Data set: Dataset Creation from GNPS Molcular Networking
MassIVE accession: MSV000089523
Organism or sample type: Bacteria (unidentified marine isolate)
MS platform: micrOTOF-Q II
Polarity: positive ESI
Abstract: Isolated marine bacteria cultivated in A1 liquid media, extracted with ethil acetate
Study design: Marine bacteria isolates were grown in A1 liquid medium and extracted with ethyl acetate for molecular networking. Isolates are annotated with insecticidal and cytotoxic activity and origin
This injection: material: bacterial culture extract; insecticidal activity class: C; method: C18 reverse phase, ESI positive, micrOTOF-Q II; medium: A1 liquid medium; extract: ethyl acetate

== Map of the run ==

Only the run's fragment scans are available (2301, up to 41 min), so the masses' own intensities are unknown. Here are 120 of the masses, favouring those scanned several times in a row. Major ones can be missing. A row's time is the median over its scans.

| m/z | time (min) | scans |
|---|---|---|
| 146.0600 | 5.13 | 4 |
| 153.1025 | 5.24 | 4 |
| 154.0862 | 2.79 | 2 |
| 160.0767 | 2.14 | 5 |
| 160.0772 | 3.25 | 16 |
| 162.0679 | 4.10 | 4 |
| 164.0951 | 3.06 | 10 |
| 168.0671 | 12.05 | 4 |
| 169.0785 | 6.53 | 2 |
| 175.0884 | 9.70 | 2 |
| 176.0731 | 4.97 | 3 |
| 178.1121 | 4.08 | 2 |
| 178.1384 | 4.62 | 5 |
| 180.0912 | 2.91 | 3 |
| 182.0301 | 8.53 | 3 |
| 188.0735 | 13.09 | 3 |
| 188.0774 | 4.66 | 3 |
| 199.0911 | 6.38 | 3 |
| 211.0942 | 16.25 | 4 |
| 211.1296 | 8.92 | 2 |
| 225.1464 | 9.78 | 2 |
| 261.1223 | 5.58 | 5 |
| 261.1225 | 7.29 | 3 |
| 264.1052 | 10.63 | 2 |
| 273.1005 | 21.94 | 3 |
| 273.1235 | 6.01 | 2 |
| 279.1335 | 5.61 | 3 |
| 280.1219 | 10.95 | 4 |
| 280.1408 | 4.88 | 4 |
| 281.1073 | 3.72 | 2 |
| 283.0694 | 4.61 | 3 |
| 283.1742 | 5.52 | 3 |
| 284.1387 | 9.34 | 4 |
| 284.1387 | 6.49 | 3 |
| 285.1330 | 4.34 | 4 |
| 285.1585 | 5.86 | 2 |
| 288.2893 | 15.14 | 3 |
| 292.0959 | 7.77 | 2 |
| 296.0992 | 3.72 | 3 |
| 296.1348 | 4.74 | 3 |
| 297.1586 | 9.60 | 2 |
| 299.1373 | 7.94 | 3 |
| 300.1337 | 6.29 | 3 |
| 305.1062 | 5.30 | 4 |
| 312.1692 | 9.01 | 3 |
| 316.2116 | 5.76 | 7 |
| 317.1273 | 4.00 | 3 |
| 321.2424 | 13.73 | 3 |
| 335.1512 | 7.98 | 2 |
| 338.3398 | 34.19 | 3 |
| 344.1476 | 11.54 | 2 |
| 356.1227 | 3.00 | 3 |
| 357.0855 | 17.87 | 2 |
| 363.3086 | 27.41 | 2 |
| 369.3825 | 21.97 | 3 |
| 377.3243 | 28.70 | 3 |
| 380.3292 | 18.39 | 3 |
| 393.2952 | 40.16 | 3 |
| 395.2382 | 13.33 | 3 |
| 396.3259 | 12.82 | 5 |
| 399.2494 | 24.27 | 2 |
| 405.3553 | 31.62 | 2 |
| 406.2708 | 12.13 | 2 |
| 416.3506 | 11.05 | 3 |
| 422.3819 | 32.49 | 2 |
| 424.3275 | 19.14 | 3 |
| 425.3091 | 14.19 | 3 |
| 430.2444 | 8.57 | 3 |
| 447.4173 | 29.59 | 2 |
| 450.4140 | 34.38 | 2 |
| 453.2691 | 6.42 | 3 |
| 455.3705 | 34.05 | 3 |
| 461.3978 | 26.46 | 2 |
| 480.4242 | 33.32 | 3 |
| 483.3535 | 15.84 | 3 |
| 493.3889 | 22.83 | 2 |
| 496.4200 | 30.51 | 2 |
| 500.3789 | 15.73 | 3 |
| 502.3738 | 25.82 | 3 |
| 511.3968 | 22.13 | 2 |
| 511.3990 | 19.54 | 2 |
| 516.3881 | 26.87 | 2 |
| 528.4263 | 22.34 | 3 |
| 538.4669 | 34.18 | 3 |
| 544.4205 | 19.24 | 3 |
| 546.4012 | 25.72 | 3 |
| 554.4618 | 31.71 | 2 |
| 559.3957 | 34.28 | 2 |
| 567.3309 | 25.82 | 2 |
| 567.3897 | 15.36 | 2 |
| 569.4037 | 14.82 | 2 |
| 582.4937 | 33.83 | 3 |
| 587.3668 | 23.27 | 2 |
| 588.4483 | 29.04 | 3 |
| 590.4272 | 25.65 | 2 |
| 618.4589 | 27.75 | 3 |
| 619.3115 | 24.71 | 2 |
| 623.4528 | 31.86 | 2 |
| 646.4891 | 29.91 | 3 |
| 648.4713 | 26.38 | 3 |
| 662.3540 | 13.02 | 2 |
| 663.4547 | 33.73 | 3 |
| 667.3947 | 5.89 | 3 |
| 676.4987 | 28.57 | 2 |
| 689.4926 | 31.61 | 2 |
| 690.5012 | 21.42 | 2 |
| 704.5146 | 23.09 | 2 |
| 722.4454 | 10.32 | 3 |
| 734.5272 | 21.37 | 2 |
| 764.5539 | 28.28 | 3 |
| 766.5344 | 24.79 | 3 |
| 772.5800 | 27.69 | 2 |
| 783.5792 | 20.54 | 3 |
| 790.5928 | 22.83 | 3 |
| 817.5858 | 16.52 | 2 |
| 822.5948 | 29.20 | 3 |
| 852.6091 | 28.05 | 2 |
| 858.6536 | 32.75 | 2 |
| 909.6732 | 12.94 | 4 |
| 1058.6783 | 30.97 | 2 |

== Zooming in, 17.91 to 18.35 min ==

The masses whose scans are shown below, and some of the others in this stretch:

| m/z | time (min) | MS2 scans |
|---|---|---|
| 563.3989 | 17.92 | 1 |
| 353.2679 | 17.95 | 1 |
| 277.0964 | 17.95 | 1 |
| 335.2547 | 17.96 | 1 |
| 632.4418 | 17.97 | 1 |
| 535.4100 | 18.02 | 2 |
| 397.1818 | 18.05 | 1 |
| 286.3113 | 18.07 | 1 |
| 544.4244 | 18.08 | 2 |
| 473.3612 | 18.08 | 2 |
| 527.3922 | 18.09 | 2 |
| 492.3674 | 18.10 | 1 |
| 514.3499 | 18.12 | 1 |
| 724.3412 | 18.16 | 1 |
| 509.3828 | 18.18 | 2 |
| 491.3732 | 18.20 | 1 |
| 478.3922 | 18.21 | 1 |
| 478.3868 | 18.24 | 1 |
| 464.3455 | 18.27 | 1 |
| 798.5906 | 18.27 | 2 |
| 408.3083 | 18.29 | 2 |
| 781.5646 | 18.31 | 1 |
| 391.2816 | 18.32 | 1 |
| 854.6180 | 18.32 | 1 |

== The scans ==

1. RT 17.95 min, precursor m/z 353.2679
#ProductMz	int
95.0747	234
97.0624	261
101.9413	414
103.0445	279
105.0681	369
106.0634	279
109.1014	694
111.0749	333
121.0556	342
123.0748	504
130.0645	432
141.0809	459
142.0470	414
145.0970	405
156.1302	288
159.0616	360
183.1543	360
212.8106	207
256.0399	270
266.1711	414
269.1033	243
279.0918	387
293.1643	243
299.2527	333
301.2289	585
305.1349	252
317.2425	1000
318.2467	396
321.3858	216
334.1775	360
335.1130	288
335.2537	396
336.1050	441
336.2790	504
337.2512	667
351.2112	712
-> Precursor loses H2O to 335.2537, 2 H2O to 317.2425. Low-mass fragments fit 109.1014 C8H13+.

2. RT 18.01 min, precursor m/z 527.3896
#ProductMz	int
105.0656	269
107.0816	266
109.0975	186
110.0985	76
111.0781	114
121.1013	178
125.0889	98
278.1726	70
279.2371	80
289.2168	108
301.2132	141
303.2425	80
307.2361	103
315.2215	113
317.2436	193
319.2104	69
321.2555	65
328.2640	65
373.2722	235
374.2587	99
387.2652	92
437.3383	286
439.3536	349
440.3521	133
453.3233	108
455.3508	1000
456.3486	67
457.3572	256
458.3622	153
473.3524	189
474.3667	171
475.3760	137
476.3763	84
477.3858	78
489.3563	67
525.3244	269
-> Ion formula probably C30H55O7+. Another ion of the same compound would help confirm this.

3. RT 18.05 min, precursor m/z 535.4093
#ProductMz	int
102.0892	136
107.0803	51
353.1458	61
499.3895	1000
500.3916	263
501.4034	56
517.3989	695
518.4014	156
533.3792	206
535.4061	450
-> Ion C31H55N2O5+, likely [M+H]+ of C31H54N2O5; structure open. Estimated probability 0.90. Likely class: Steroids and steroid derivatives.
Possible structures for C31H54N2O5 [M+H]+ (probability): CC(=O)N(O)CCCCCNC(=O)CCC(C)C1CCC2C3C(O)CC4CC(O)CCC4(C)C3CCC12C (in silico) 6%; CC(=O)N(O)CCCCCNC(=O)CCC(C)C1CCC2C3CCC4CC(O)CCC4(C)C3CC(O)C12C (in silico) 5%; none of these 89%
Annotated peaks: m/z 535.4061 C31H55N2O5+ (precursor); m/z 517.3989 C31H53N2O4+; m/z 499.3895 C31H51N2O3+; m/z 107.0803 C3H11N2O2+; m/z 102.0892 C5H12NO+

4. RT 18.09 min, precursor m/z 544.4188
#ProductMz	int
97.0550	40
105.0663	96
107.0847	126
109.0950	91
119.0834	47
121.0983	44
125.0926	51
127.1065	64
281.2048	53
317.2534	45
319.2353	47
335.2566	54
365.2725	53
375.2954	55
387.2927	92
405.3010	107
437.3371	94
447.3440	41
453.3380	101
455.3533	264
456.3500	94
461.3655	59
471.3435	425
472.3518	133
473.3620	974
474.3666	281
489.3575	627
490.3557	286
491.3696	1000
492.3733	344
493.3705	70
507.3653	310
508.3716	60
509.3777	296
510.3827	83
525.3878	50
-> Ion C30H58NO7+, likely [M+NH4]+ of C30H54O7; structure open. Estimated probability 0.82.
Annotated peaks: m/z 509.3777 C30H53O6+; m/z 491.3696 C30H51O5+; m/z 473.3620 C30H49O4+; m/z 461.3655 C29H49O4+; m/z 456.3500 C29H46NO3+; m/z 455.3533 C30H47O3+; m/z 447.3440 C28H47O4+; m/z 119.0834 C9H11+; m/z 107.0847 C8H11+

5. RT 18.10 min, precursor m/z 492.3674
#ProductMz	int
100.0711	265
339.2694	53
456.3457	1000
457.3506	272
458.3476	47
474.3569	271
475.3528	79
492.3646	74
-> Ion C29H50NO5+, likely [M+H]+ of C29H49NO5; structure open. Estimated probability 0.88. Likely class: Steroids and steroid derivatives.
Possible structures for C29H49NO5 [M+H]+ (probability): CC(CCC(=O)NCCCCC(=O)O)C1CCC2C3CC(O)C4CC(O)CCC4(C)C3CCC12C (in silico) 6%; Val-UDCA, CC(C)C(NC(=O)CCC(C)C1CCC2C3C(O)CC4CC(O)CCC4(C)C3CCC12C)C(=O)O 4%; none of these 90%
Annotated peaks: m/z 492.3646 C29H50NO5+ (precursor); m/z 474.3569 C29H48NO4+; m/z 456.3457 C29H46NO3+

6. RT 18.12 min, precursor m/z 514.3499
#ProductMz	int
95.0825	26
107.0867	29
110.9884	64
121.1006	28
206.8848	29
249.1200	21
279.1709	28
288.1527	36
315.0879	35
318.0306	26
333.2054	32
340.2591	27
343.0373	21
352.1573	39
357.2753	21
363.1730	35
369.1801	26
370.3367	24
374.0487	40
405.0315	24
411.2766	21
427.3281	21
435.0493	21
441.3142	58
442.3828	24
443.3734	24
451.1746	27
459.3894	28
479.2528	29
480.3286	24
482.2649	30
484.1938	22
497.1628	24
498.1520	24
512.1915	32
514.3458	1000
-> Elutes with scan 5, and together they fit one molecule, C29H49NO5, as [M+H]+ there and [M+Na]+ here. That would make the ion C29H49NNaO5+.

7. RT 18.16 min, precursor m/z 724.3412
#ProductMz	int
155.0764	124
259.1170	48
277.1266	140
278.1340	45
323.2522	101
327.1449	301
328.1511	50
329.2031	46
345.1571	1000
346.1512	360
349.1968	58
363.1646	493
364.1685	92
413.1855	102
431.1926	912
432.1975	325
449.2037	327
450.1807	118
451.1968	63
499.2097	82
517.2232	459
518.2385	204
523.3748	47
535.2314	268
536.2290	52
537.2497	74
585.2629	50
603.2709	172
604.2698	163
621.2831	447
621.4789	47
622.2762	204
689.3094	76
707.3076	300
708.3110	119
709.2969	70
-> Precursor loses NH3 to 707.3076. Tentative formulas, best first: C32H54NO17+ 0.28.

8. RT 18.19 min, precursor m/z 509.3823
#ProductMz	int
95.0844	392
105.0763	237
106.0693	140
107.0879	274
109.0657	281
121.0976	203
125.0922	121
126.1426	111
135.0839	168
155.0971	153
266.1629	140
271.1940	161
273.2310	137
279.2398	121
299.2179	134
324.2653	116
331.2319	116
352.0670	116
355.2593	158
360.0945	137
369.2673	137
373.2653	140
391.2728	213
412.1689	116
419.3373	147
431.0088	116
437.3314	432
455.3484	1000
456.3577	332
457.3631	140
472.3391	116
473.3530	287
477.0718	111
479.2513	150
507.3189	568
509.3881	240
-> Ion formula probably C30H53O6+. Some main peaks are unassigned, so the spectrum may be mixed.

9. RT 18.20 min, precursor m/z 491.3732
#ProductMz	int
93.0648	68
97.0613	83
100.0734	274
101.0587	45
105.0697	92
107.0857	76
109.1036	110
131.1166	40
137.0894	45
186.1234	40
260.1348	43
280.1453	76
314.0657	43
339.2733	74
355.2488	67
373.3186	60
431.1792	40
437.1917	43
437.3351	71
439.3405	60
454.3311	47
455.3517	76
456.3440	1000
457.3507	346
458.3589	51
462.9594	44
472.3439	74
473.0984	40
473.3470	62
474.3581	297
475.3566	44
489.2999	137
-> Ion formula probably C30H51O5+. Another ion of the same compound would help confirm this. Some main peaks are unassigned, so the spectrum may be mixed.

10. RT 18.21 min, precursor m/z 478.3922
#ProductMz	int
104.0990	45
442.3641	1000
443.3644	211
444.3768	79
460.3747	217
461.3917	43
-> The ion is C29H52NO4+. Estimated probability 0.91.
Annotated peaks: m/z 460.3747 C29H50NO3+; m/z 442.3641 C29H48NO2+

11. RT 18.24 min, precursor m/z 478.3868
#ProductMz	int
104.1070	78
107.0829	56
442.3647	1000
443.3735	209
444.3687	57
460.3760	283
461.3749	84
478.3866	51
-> Ion formula probably C29H52NO4+. Estimated probability 0.85.
Annotated peaks: m/z 478.3866 C29H52NO4+ (precursor); m/z 460.3760 C29H50NO3+; m/z 442.3647 C29H48NO2+; m/z 104.1070 C5H14NO+

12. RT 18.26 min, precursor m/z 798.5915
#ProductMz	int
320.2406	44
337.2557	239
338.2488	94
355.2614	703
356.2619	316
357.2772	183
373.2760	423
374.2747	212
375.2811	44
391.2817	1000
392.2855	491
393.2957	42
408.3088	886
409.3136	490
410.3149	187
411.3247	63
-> The ion is C48H80NO8+. Another ion of the same compound would help confirm this. Estimated probability 0.91.
Annotated peaks: m/z 411.3247 C28H43O2+; m/z 409.3136 C21H45O7+; m/z 408.3088 C24H42NO4+; m/z 393.2957 C24H41O4+; m/z 391.2817 C24H39O4+; m/z 357.2772 C24H37O2+; m/z 355.2614 C24H35O2+; m/z 337.2557 C17H37O6+; m/z 320.2406 C16H34NO5+

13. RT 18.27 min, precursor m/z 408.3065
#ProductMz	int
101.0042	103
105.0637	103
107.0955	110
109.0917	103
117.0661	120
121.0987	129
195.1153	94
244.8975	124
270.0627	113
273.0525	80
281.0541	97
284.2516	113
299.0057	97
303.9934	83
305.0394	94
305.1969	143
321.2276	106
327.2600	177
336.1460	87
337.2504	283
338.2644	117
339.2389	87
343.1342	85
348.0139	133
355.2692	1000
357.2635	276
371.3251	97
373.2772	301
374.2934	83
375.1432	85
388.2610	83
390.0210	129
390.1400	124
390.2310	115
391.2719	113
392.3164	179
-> Ion formula probably C24H42NO4+. This scan alone may not settle the call. Estimated probability 0.83.
Annotated peaks: m/z 338.2644 C20H36NO3+; m/z 337.2504 C24H33O+; m/z 195.1153 C15H15+; m/z 121.0987 C9H13+

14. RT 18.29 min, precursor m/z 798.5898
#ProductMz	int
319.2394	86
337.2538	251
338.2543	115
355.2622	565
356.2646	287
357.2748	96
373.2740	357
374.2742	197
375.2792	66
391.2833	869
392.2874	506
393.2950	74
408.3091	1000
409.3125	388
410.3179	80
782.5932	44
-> The ion is C48H80NO8+. Another ion of the same compound would help confirm this. Estimated probability 0.95.
Annotated peaks: m/z 408.3091 C24H42NO4+; m/z 393.2950 C24H41O4+; m/z 391.2833 C24H39O4+; m/z 373.2740 C24H37O3+; m/z 357.2748 C24H37O2+; m/z 355.2622 C24H35O2+; m/z 319.2394 C24H31+

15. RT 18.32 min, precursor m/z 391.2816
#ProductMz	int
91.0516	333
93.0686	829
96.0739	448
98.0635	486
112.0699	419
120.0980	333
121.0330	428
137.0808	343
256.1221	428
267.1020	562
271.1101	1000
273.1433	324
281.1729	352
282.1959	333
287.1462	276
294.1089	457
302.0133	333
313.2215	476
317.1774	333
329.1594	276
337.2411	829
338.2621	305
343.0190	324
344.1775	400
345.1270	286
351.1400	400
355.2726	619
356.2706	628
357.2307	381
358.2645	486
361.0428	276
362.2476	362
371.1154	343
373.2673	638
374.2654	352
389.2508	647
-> The ion is C24H39O4+. May be an in-source fragment. Some main peaks are unassigned, so the spectrum may be mixed.

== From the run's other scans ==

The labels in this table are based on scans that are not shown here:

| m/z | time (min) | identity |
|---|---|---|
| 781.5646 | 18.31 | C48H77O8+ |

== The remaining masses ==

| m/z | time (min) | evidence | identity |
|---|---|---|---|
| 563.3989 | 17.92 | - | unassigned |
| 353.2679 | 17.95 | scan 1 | unassigned |
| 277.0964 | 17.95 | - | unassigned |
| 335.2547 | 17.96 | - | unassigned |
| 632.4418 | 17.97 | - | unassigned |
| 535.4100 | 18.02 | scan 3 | probably C31H54N2O5 [M+H]+ |
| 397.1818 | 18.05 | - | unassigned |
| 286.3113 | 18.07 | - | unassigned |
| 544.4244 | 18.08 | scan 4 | probably C30H54O7 [M+NH4]+ |
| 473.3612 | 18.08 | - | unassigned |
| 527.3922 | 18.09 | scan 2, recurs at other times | tentatively C30H55O7+ (perhaps background, or a peak's tail) |
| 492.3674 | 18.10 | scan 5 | probably C29H49NO5 [M+H]+ |
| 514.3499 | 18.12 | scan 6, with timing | probably [M+Na]+ of the molecule that gives 492.3674 (C29H49NO5) |
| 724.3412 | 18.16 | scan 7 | unassigned |
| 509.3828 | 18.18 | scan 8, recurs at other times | tentatively C30H53O6+ (the spectrum may be mixed) (perhaps background, or a peak's tail) |
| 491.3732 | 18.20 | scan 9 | tentatively C30H51O5+ (the spectrum may be mixed) |
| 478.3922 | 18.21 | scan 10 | C29H52NO4+ |
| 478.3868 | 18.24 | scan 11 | tentatively C29H52NO4+ |
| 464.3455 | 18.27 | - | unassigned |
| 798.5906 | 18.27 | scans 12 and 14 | probably C48H80NO8+ |
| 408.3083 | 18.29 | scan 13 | tentatively C24H42NO4+ |
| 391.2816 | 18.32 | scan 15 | probably C24H39O4+ (the spectrum may be mixed) |
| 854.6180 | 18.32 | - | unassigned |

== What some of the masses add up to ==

- At 18.10 min, 2 masses probably come from one molecule, C29H49NO5: 492.3674 [M+H]+ and 514.3499 [M+Na]+.